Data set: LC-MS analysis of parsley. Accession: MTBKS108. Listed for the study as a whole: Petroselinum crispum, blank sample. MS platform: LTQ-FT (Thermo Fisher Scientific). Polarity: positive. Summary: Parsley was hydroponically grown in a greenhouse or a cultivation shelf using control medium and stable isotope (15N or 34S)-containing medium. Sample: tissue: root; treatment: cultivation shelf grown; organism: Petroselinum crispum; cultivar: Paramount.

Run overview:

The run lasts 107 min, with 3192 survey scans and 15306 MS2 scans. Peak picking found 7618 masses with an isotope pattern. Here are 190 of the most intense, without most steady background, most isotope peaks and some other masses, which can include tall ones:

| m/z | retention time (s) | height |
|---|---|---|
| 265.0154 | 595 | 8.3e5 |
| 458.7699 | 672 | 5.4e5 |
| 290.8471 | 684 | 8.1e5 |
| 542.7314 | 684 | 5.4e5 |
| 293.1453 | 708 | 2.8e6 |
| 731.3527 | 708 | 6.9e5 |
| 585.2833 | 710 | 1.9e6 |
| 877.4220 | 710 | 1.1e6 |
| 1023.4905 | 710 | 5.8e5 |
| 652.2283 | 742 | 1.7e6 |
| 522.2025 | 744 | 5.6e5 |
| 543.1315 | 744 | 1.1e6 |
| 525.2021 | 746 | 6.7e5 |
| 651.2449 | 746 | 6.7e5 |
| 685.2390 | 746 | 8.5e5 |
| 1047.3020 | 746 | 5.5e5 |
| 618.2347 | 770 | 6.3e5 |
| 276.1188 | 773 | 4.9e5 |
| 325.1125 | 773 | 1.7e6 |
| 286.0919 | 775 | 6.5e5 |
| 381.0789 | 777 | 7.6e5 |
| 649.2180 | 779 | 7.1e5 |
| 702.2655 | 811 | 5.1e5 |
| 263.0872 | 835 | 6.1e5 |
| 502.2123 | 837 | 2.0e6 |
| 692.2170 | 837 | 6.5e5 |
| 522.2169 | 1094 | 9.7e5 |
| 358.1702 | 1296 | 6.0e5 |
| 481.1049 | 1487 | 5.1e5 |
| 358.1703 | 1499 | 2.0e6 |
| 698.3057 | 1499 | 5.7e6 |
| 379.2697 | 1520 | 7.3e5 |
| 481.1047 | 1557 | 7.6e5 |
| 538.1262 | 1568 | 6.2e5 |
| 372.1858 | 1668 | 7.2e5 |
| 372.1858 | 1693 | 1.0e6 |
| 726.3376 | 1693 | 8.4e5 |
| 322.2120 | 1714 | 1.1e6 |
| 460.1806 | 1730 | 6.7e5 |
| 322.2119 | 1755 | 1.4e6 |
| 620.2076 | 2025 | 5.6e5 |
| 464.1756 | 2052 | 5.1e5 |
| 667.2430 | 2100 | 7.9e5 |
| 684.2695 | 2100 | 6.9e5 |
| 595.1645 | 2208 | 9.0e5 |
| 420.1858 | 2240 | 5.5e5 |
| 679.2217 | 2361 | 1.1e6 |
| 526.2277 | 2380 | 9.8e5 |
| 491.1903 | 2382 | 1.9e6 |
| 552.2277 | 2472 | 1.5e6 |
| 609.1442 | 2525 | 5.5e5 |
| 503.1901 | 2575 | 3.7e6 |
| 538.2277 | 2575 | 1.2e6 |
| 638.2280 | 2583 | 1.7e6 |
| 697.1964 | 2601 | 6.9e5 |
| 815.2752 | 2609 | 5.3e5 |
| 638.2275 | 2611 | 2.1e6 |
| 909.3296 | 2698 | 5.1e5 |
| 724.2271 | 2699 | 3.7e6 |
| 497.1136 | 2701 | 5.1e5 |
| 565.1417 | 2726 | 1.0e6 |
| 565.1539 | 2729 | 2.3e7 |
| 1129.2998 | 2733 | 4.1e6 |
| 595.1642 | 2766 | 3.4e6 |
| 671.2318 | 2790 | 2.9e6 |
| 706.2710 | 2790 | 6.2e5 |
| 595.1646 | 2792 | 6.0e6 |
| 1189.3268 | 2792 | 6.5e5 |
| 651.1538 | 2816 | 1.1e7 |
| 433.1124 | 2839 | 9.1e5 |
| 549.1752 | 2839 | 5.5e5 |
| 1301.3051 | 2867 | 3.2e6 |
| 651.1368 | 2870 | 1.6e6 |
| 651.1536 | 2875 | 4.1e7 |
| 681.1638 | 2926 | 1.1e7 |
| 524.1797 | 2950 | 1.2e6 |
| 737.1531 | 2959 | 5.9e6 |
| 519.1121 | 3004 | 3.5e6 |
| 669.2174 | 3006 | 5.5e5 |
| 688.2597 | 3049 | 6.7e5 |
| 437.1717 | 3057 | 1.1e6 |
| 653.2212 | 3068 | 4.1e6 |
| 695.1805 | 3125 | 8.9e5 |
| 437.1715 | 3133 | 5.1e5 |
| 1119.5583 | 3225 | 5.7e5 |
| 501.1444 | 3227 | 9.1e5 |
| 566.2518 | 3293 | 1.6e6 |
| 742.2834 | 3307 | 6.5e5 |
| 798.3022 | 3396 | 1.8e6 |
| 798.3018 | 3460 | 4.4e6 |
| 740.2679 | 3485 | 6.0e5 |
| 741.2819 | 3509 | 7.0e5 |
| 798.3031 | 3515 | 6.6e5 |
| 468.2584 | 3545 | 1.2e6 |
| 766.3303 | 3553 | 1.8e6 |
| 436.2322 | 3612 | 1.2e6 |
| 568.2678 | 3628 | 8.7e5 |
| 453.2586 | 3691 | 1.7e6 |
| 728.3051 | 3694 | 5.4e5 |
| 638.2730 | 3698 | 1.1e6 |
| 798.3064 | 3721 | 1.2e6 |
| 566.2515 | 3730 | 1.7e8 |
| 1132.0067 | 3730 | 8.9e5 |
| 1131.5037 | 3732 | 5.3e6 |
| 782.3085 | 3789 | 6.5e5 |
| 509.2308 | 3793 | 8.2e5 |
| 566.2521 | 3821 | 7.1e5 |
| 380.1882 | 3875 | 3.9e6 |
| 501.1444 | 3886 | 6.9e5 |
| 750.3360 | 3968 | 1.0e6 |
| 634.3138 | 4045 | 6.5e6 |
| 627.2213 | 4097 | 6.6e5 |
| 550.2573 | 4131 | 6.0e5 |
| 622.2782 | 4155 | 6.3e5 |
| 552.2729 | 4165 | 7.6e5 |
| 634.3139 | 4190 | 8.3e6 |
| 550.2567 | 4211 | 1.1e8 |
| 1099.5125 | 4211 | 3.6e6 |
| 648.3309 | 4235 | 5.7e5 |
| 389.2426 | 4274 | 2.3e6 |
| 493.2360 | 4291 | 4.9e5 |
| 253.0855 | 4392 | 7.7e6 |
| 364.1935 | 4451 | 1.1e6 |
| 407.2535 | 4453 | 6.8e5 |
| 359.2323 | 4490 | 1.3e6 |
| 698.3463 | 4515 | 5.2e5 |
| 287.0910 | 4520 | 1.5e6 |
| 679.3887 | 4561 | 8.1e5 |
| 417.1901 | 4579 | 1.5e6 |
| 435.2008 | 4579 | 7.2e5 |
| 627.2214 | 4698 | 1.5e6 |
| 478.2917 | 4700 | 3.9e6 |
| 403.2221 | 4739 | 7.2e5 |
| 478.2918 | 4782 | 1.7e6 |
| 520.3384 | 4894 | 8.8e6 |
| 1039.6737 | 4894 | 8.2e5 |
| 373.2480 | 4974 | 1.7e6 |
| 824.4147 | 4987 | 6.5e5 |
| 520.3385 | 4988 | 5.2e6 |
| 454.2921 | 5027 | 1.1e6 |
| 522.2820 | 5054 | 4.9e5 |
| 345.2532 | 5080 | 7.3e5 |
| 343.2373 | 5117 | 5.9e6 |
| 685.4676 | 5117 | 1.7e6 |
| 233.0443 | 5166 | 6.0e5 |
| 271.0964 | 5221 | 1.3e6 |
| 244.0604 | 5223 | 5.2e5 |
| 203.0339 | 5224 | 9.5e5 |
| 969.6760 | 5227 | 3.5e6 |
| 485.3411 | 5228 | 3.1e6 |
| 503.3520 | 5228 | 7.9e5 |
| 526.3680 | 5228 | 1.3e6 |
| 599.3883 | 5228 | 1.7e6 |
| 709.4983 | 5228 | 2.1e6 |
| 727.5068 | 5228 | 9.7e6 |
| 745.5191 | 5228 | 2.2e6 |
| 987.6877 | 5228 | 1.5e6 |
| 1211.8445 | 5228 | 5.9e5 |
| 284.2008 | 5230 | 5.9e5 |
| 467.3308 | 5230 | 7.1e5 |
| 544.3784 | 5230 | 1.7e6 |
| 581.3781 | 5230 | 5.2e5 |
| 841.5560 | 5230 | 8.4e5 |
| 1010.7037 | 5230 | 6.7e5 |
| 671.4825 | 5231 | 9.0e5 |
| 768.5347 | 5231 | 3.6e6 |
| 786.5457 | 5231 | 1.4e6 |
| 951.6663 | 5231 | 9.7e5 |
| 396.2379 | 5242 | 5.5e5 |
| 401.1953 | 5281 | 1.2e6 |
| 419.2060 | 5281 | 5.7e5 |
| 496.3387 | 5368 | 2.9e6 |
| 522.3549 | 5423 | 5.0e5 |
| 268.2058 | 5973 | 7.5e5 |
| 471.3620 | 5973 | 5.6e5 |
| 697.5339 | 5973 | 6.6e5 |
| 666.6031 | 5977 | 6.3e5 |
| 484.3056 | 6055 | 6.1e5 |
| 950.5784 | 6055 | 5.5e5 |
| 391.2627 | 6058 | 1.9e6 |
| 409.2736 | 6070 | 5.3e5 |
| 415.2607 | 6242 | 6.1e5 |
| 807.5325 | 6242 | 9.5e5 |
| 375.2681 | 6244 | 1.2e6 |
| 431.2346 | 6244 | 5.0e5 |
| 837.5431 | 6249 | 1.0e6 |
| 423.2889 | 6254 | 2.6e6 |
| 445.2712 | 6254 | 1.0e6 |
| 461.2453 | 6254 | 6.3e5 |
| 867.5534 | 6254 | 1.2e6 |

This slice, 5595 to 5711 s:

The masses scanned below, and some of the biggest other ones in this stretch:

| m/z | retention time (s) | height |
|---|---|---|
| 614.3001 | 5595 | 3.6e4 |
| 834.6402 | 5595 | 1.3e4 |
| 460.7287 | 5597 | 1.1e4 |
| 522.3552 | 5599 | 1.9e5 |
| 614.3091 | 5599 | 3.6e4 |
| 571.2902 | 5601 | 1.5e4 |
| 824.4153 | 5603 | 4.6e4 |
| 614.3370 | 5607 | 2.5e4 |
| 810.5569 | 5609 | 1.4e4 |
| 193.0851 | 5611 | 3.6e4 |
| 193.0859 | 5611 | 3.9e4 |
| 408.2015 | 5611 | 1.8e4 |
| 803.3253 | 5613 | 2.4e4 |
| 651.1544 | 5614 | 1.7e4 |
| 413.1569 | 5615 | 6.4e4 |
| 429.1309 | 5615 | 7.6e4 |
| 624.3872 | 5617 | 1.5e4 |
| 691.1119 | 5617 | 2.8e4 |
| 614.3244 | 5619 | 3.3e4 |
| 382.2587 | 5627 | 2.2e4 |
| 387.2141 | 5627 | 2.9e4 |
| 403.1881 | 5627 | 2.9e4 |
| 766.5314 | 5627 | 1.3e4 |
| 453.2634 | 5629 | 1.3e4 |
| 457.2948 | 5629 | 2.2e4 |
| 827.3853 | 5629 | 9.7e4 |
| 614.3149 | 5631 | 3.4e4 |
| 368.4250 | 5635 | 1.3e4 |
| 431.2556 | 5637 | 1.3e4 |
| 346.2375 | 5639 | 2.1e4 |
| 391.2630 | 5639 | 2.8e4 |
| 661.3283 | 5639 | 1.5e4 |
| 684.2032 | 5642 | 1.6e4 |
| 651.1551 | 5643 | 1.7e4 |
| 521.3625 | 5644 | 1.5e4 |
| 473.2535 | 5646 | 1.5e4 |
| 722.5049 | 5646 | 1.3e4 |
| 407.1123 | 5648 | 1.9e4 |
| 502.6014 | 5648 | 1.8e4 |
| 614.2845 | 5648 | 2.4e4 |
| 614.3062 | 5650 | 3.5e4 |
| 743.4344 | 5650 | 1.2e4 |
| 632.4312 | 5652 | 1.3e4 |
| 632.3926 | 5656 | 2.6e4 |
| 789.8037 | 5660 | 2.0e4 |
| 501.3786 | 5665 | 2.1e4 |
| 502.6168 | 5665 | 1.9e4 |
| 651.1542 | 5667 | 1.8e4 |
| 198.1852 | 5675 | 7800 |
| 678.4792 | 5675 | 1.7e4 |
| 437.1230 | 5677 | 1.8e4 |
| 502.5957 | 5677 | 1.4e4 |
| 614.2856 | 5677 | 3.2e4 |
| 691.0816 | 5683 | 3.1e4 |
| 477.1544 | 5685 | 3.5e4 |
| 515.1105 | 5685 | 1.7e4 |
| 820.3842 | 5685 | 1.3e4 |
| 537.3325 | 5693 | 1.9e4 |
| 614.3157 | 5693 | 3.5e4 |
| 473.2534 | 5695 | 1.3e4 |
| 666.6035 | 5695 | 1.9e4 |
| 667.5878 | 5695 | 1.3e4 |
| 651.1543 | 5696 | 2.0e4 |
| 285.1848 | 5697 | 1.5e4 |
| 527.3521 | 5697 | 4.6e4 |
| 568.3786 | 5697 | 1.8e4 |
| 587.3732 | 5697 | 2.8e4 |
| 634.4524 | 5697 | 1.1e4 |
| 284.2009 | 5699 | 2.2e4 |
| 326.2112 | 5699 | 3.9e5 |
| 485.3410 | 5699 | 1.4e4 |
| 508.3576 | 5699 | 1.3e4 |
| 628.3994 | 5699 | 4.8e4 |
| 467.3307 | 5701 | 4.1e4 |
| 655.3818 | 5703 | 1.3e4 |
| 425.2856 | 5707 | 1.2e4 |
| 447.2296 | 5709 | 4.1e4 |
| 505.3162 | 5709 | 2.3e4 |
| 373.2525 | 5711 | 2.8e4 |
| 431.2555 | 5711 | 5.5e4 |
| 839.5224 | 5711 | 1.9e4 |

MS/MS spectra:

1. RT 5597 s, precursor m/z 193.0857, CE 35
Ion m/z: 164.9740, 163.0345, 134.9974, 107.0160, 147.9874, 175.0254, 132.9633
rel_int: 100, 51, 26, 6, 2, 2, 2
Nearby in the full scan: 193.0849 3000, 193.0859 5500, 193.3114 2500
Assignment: Best ion formula, uncertain: C11H13O3+. This scan alone may not settle the call. Much of the strong signal is not assigned to this ion. The spectrum may be mixed.

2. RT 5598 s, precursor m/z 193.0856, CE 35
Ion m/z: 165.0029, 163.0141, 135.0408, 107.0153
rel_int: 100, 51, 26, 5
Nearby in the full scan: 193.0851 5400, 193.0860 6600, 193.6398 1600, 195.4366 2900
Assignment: Best ion formula, uncertain: C11H13O3+. This scan alone may not settle the call. Much of the strong signal is not assigned to this ion. The spectrum may be mixed.

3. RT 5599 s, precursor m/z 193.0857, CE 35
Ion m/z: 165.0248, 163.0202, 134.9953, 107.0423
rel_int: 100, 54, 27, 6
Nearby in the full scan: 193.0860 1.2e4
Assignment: Best ion formula, uncertain: C11H13O3+. Much of the strong signal is not assigned to this ion.

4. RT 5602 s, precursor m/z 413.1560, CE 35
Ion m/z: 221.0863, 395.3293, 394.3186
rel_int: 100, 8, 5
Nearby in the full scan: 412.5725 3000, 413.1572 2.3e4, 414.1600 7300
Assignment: Candidate ion formulas, none certain: C19H29N2O4S2+ 0.08.

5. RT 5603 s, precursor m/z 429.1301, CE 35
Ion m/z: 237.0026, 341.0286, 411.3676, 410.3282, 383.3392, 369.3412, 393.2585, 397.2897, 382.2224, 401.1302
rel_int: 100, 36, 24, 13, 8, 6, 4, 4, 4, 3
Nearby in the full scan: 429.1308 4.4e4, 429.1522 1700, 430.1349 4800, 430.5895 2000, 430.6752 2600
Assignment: Candidate ion formulas, none certain: C21H21N2O8+ 0.12.

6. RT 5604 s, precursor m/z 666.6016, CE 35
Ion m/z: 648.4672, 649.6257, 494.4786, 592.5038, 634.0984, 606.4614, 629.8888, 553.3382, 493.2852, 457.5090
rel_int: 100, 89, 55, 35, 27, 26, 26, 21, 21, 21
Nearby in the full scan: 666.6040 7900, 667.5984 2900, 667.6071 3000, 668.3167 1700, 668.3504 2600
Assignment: Best ion formula, uncertain: C41H80NO5+. This scan alone may not settle the call. Much of the strong signal is not assigned to this ion.

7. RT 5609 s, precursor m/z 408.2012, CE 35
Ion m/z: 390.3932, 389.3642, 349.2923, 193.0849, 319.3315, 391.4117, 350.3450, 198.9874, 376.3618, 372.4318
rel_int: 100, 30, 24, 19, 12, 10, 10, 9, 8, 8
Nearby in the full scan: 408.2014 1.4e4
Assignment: Best ion formula, uncertain: C21H30NO7+. This ion alone may not settle the call. Much of the strong signal is not assigned to this ion.

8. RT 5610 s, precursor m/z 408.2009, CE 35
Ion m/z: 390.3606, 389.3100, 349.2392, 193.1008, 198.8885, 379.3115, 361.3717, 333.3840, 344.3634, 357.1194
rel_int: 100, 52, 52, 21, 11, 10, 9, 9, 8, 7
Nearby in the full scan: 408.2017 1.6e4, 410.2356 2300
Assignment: Best ion formula, uncertain: C21H30NO7+. This ion alone may not settle the call. Much of the strong signal is not assigned to this ion.

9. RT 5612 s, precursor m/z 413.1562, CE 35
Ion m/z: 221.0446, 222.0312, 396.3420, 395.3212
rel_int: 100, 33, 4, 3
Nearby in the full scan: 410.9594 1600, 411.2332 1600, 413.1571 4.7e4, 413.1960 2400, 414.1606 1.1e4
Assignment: Elutes with scan 7, and the two masses fit one molecule, C21H26O7, as [M+NH4]+ there and [M+Na]+ here. So this ion is probably C21H26NaO7+.
Peak formulas, by exact mass:
  221.0446 = C11H9O5+

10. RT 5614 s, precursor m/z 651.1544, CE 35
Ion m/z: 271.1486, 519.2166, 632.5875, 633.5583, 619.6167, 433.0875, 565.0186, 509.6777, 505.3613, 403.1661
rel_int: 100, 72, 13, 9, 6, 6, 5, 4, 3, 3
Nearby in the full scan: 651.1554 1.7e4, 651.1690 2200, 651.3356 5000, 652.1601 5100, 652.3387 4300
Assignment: Best ion formula, uncertain: C27H32NaO17+. This scan alone may not settle the call.
Peak formulas, by exact mass:
  271.1486 = C21H19+

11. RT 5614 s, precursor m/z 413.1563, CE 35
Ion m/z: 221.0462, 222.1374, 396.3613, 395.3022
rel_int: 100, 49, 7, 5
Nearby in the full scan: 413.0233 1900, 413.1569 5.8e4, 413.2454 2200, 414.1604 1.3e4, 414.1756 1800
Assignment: Appears at about the same time as scan 7, and together they fit one molecule, C21H26O7, as [M+NH4]+ there and [M+Na]+ here. That would make the ion C21H26NaO7+.

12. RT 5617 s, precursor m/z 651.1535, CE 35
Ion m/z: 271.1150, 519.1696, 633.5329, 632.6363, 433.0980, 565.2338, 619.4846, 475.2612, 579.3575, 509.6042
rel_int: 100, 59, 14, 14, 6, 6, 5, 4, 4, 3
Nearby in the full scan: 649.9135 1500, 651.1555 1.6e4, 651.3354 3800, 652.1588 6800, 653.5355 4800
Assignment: Best ion formula, uncertain: C27H32NaO17+.
Peak formulas, by exact mass:
  271.1150 = C11H20NaO6+
  433.0980 = C17H21O13+

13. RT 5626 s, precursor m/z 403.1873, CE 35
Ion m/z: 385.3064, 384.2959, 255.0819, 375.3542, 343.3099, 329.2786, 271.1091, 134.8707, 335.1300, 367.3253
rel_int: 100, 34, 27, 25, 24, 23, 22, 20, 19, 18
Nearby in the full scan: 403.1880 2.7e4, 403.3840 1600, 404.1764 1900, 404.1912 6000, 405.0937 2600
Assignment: Best ion formula, uncertain: C21H32KO5+. This ion alone may not settle the call. Much of the strong signal is not assigned to this ion.

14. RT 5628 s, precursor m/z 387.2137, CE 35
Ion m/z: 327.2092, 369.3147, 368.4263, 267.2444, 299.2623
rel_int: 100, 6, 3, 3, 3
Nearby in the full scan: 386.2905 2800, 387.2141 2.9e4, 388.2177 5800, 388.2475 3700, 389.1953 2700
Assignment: Comes out with scan 13, and the two masses fit one molecule, C21H32O5, as [M+K]+ there and [M+Na]+ here. That would make the ion C21H32NaO5+.

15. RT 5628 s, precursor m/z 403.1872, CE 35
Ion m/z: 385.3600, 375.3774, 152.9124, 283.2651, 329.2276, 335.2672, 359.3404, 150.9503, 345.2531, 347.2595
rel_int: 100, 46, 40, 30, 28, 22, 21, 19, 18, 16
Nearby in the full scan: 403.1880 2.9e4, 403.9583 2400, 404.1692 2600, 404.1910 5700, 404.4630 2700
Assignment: No annotation.

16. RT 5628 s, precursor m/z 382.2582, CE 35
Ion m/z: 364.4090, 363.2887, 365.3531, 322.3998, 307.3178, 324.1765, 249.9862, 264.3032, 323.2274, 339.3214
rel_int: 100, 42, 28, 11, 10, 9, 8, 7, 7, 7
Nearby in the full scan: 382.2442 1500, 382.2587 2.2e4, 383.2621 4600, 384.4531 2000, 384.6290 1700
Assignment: Comes out with scan 13, and together they fit one molecule, C21H32O5, as [M+K]+ there and [M+NH4]+ here. That would make the ion C21H36NO5+.

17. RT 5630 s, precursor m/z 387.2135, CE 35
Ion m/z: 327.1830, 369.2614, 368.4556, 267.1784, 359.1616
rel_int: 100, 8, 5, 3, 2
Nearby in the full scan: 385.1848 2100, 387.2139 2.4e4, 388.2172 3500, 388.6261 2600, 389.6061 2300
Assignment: Elutes with scan 13, and the two masses fit one molecule, C21H32O5, as [M+K]+ there and [M+Na]+ here. That would make the ion C21H32NaO5+.

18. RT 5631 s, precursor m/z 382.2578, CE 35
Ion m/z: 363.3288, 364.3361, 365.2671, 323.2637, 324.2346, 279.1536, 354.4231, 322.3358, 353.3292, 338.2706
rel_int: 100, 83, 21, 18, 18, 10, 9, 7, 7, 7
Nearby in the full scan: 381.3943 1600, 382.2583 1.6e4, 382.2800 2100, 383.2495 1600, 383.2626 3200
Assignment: Comes out with scan 13, and the two masses fit one molecule, C21H32O5, as [M+K]+ there and [M+NH4]+ here. So this ion is probably C21H36NO5+.

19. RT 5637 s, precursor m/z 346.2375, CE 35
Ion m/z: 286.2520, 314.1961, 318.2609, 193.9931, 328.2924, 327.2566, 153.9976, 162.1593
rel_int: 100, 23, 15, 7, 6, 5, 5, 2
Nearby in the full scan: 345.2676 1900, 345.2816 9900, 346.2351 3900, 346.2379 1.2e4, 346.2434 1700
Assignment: Candidate ion formulas, none certain: C21H32NO3+ 0.18.

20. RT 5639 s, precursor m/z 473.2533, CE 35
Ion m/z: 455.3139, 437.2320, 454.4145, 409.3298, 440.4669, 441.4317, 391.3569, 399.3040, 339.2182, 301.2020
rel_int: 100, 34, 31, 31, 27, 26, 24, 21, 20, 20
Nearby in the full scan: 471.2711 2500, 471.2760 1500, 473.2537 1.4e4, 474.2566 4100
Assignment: Best ion formula, uncertain: C27H37O7+. Much of the strong signal is not assigned to this ion.

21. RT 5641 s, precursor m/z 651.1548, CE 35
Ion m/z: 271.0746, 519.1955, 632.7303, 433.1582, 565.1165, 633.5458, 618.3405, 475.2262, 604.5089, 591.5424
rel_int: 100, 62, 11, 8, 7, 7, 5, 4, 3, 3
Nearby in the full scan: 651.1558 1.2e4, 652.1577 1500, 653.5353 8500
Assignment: Best ion formula, uncertain: C27H32NaO17+. This scan alone may not settle the call.
Peak formulas, by exact mass:
  271.0746 = C19H11O2+

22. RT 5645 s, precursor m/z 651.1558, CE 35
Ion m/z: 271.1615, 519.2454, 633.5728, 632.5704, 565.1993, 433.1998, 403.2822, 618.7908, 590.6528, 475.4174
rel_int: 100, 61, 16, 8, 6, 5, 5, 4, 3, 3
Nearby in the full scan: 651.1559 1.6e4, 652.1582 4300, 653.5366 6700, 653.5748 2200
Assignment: Best ion formula, uncertain: C27H32NaO17+. This scan alone may not settle the call. Much of the strong signal is not assigned to this ion.

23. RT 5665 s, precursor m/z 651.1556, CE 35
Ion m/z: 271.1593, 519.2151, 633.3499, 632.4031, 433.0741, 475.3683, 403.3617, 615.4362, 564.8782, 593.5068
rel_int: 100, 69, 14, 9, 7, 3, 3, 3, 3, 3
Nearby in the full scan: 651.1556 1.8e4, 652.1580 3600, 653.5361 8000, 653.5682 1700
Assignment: Candidate ion formulas, none certain: C21H37N2O17P2+ 0.19.

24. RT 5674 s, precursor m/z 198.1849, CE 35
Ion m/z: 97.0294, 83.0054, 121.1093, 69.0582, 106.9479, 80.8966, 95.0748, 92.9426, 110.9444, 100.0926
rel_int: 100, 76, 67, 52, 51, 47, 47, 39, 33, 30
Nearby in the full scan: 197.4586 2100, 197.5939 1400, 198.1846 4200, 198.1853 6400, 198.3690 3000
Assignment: Best ion formula, uncertain: C12H24NO+. Much of the strong signal is not assigned to this ion. The spectrum may be mixed.

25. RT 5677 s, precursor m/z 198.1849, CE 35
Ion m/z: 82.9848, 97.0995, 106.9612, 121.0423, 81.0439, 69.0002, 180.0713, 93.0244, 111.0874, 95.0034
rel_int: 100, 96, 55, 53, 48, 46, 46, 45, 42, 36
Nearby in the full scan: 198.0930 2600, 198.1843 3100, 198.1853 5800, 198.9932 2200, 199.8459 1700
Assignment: Best ion formula, uncertain: C12H24NO+. Much of the strong signal is not assigned to this ion. The spectrum may be mixed.

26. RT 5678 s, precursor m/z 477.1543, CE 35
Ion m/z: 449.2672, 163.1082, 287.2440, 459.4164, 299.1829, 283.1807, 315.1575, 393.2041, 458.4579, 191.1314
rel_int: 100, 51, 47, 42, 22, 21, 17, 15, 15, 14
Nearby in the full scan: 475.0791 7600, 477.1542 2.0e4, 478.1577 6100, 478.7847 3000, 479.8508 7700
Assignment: Low-mass fragments fit 163.1082 C6H15N2O3+.

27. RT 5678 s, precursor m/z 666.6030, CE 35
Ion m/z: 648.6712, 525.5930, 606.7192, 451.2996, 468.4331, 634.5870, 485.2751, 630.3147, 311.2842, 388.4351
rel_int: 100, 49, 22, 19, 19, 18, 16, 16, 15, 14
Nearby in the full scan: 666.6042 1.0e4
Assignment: Best ion formula, uncertain: C41H80NO5+. Much of the strong signal is not assigned to this ion.

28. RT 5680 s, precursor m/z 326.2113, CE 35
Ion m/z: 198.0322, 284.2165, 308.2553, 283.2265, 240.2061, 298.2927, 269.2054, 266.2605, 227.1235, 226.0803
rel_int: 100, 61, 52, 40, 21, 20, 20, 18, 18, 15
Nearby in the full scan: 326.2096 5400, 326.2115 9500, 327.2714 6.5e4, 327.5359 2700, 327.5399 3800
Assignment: Best ion formula, uncertain: C21H28NO2+. This scan alone may not settle the call. Much of the strong signal is not assigned to this ion.

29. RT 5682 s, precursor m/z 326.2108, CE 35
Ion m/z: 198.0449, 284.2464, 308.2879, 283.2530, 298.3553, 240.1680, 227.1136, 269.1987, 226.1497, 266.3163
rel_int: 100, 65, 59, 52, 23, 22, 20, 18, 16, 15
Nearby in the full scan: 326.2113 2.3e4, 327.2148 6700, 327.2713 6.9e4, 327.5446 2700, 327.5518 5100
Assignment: Best ion formula, uncertain: C21H28NO2+. This scan alone may not settle the call. Much of the strong signal is not assigned to this ion.

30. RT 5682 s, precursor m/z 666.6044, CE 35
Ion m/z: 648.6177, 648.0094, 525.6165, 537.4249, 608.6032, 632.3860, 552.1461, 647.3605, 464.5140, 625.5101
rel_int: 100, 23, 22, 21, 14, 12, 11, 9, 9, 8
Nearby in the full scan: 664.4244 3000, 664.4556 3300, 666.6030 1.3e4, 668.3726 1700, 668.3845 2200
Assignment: Best ion formula, uncertain: C41H80NO5+. This scan alone may not settle the call. Much of the strong signal is not assigned to this ion.

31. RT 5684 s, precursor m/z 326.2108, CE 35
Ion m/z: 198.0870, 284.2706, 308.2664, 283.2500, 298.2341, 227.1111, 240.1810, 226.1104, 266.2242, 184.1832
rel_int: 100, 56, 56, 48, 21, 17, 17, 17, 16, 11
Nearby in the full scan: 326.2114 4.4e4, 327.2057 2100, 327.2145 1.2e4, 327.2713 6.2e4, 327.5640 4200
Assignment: Best ion formula, uncertain: C21H28NO2+. This scan alone may not settle the call. Much of the strong signal is not assigned to this ion.

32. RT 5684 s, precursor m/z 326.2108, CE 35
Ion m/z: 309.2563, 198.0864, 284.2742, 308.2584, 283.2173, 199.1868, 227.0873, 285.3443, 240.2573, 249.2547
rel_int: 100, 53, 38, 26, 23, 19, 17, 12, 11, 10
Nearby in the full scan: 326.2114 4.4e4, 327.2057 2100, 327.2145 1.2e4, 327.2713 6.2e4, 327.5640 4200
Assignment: Best ion formula, uncertain: C21H28NO2+. This scan alone may not settle the call. Much of the strong signal is not assigned to this ion.

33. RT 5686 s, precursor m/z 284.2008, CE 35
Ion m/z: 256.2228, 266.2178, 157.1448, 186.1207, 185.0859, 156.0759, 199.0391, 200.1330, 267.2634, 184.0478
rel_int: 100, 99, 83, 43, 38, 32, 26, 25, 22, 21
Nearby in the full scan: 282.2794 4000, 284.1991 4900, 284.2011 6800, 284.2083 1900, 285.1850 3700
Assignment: Best ion formula, uncertain: C19H26NO+. This scan alone may not settle the call. Much of the strong signal is not assigned to this ion. The spectrum may be mixed.

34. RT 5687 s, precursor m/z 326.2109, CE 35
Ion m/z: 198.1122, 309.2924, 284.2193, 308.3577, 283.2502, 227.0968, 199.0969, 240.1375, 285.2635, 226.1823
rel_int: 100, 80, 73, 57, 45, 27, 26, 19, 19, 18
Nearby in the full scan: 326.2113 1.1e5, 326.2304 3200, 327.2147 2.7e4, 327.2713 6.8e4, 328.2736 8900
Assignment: Best ion formula, uncertain: C21H28NO2+. This scan alone may not settle the call. Much of the strong signal is not assigned to this ion.

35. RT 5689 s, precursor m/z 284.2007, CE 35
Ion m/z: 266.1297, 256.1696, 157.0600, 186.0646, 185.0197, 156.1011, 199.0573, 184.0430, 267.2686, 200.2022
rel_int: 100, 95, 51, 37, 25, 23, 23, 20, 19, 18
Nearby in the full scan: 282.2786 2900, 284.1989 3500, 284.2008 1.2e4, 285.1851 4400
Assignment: Best ion formula, uncertain: C19H26NO+. This scan alone may not settle the call. Much of the strong signal is not assigned to this ion.

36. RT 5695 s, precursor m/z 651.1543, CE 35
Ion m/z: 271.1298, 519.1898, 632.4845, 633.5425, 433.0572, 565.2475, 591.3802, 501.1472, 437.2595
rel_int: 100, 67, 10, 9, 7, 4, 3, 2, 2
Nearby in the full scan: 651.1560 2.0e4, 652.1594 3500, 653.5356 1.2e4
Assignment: Candidate ion formulas, none certain: C22H36O20P+ 0.26.

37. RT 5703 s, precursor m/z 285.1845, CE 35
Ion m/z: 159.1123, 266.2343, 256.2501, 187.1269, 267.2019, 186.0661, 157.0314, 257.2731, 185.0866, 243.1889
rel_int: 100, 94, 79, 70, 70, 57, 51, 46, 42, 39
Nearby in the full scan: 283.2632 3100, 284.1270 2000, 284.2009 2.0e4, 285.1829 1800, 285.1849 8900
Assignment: Unassigned.

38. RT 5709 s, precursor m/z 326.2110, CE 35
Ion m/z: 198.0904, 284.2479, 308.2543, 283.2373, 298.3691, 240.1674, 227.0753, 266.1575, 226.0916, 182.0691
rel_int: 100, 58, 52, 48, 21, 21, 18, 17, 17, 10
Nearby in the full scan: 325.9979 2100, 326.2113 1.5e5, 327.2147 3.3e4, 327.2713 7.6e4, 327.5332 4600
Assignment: Best ion formula, uncertain: C21H28NO2+. Much of the strong signal is not assigned to this ion.

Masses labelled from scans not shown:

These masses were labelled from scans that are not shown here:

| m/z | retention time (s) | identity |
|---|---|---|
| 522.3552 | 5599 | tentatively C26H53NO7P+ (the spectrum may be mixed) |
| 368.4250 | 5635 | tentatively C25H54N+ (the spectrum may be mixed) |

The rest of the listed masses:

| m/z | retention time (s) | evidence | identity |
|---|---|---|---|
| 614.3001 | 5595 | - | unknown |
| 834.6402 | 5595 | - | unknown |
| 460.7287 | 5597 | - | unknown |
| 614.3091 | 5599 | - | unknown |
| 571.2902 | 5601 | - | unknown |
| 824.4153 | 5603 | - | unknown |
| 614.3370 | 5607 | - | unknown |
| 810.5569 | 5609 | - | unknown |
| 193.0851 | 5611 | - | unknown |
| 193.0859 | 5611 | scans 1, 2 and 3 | tentatively C11H13O3+ (the spectrum may be mixed) |
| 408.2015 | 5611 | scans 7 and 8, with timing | probably [M+NH4]+ of the molecule that gives 413.1569 (C21H26O7) |
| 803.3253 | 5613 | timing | probably [2M+Na]+ of the molecule that gives 413.1569 (C21H26O7) |
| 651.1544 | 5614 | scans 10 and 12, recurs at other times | tentatively C27H32NaO17+ (perhaps background, or a peak's tail) |
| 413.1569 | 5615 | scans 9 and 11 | probably C21H26NaO7+, which with 408.2015, 429.1309 and 803.3253 fits [M+Na]+ of C21H26O7 |
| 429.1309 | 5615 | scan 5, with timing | probably [M+K]+ of the molecule that gives 413.1569 (C21H26O7) |
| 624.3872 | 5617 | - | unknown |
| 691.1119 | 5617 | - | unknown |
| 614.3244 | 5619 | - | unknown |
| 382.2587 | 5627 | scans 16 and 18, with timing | probably [M+NH4]+ of the molecule that gives 403.1881 (tentatively C21H32O5) |
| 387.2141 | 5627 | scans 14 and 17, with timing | probably [M+Na]+ of the molecule that gives 403.1881 (tentatively C21H32O5) |
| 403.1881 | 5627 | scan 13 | tentatively C21H32KO5+ (the spectrum may be mixed), which with 387.2141 and 382.2587 fits [M+K]+ of C21H32O5 |
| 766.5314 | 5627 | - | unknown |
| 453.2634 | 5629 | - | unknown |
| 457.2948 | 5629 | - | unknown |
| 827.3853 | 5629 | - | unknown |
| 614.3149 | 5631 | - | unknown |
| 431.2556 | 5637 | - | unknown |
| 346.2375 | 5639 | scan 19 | unknown |
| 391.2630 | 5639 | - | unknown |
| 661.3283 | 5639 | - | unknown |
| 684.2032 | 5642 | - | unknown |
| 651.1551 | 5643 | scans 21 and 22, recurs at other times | tentatively C27H32NaO17+ (perhaps background, or a peak's tail) |
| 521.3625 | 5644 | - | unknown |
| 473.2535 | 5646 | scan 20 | tentatively C27H37O7+ (the spectrum may be mixed) |
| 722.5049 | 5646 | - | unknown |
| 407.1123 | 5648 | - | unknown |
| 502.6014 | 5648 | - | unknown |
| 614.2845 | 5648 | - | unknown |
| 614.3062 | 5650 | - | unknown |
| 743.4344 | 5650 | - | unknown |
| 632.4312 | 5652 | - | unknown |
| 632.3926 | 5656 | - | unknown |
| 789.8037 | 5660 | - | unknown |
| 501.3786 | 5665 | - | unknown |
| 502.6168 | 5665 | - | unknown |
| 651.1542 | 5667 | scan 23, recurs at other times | unknown (perhaps background, or a peak's tail) |
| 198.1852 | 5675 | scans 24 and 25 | tentatively C12H24NO+ (the spectrum may be mixed) |
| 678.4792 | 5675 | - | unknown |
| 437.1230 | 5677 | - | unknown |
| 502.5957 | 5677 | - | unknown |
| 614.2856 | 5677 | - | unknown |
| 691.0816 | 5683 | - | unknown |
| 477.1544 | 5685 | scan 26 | unknown |
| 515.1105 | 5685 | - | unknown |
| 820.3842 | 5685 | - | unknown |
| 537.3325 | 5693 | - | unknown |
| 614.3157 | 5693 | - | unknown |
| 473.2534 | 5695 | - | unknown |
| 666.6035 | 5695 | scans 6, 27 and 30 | tentatively C41H80NO5+ (the spectrum may be mixed) |
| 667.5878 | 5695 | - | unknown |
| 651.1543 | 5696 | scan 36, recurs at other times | unknown (perhaps background, or a peak's tail) |
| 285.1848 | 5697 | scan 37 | unknown |
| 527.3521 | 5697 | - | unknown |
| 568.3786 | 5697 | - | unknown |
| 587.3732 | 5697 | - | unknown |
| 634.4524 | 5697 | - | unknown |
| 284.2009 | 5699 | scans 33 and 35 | tentatively C19H26NO+ (the spectrum may be mixed) |
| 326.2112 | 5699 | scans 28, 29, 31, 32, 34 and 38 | tentatively C21H28NO2+ (the spectrum may be mixed) |
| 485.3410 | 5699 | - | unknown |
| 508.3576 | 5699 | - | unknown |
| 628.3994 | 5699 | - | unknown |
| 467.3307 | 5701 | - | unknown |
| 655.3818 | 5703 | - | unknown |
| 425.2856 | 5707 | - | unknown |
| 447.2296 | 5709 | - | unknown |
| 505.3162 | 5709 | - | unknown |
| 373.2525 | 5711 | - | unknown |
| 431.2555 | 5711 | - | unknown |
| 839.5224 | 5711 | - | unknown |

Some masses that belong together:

- At 5615 s, 4 masses probably come from one molecule, C21H26O7: 413.1569 [M+Na]+, 408.2015 [M+NH4]+, 429.1309 [M+K]+ and 803.3253 [2M+Na]+.
- At 5627 s, 3 masses probably come from one molecule, C21H32O5: 403.1881 [M+K]+, 387.2141 [M+Na]+ and 382.2587 [M+NH4]+.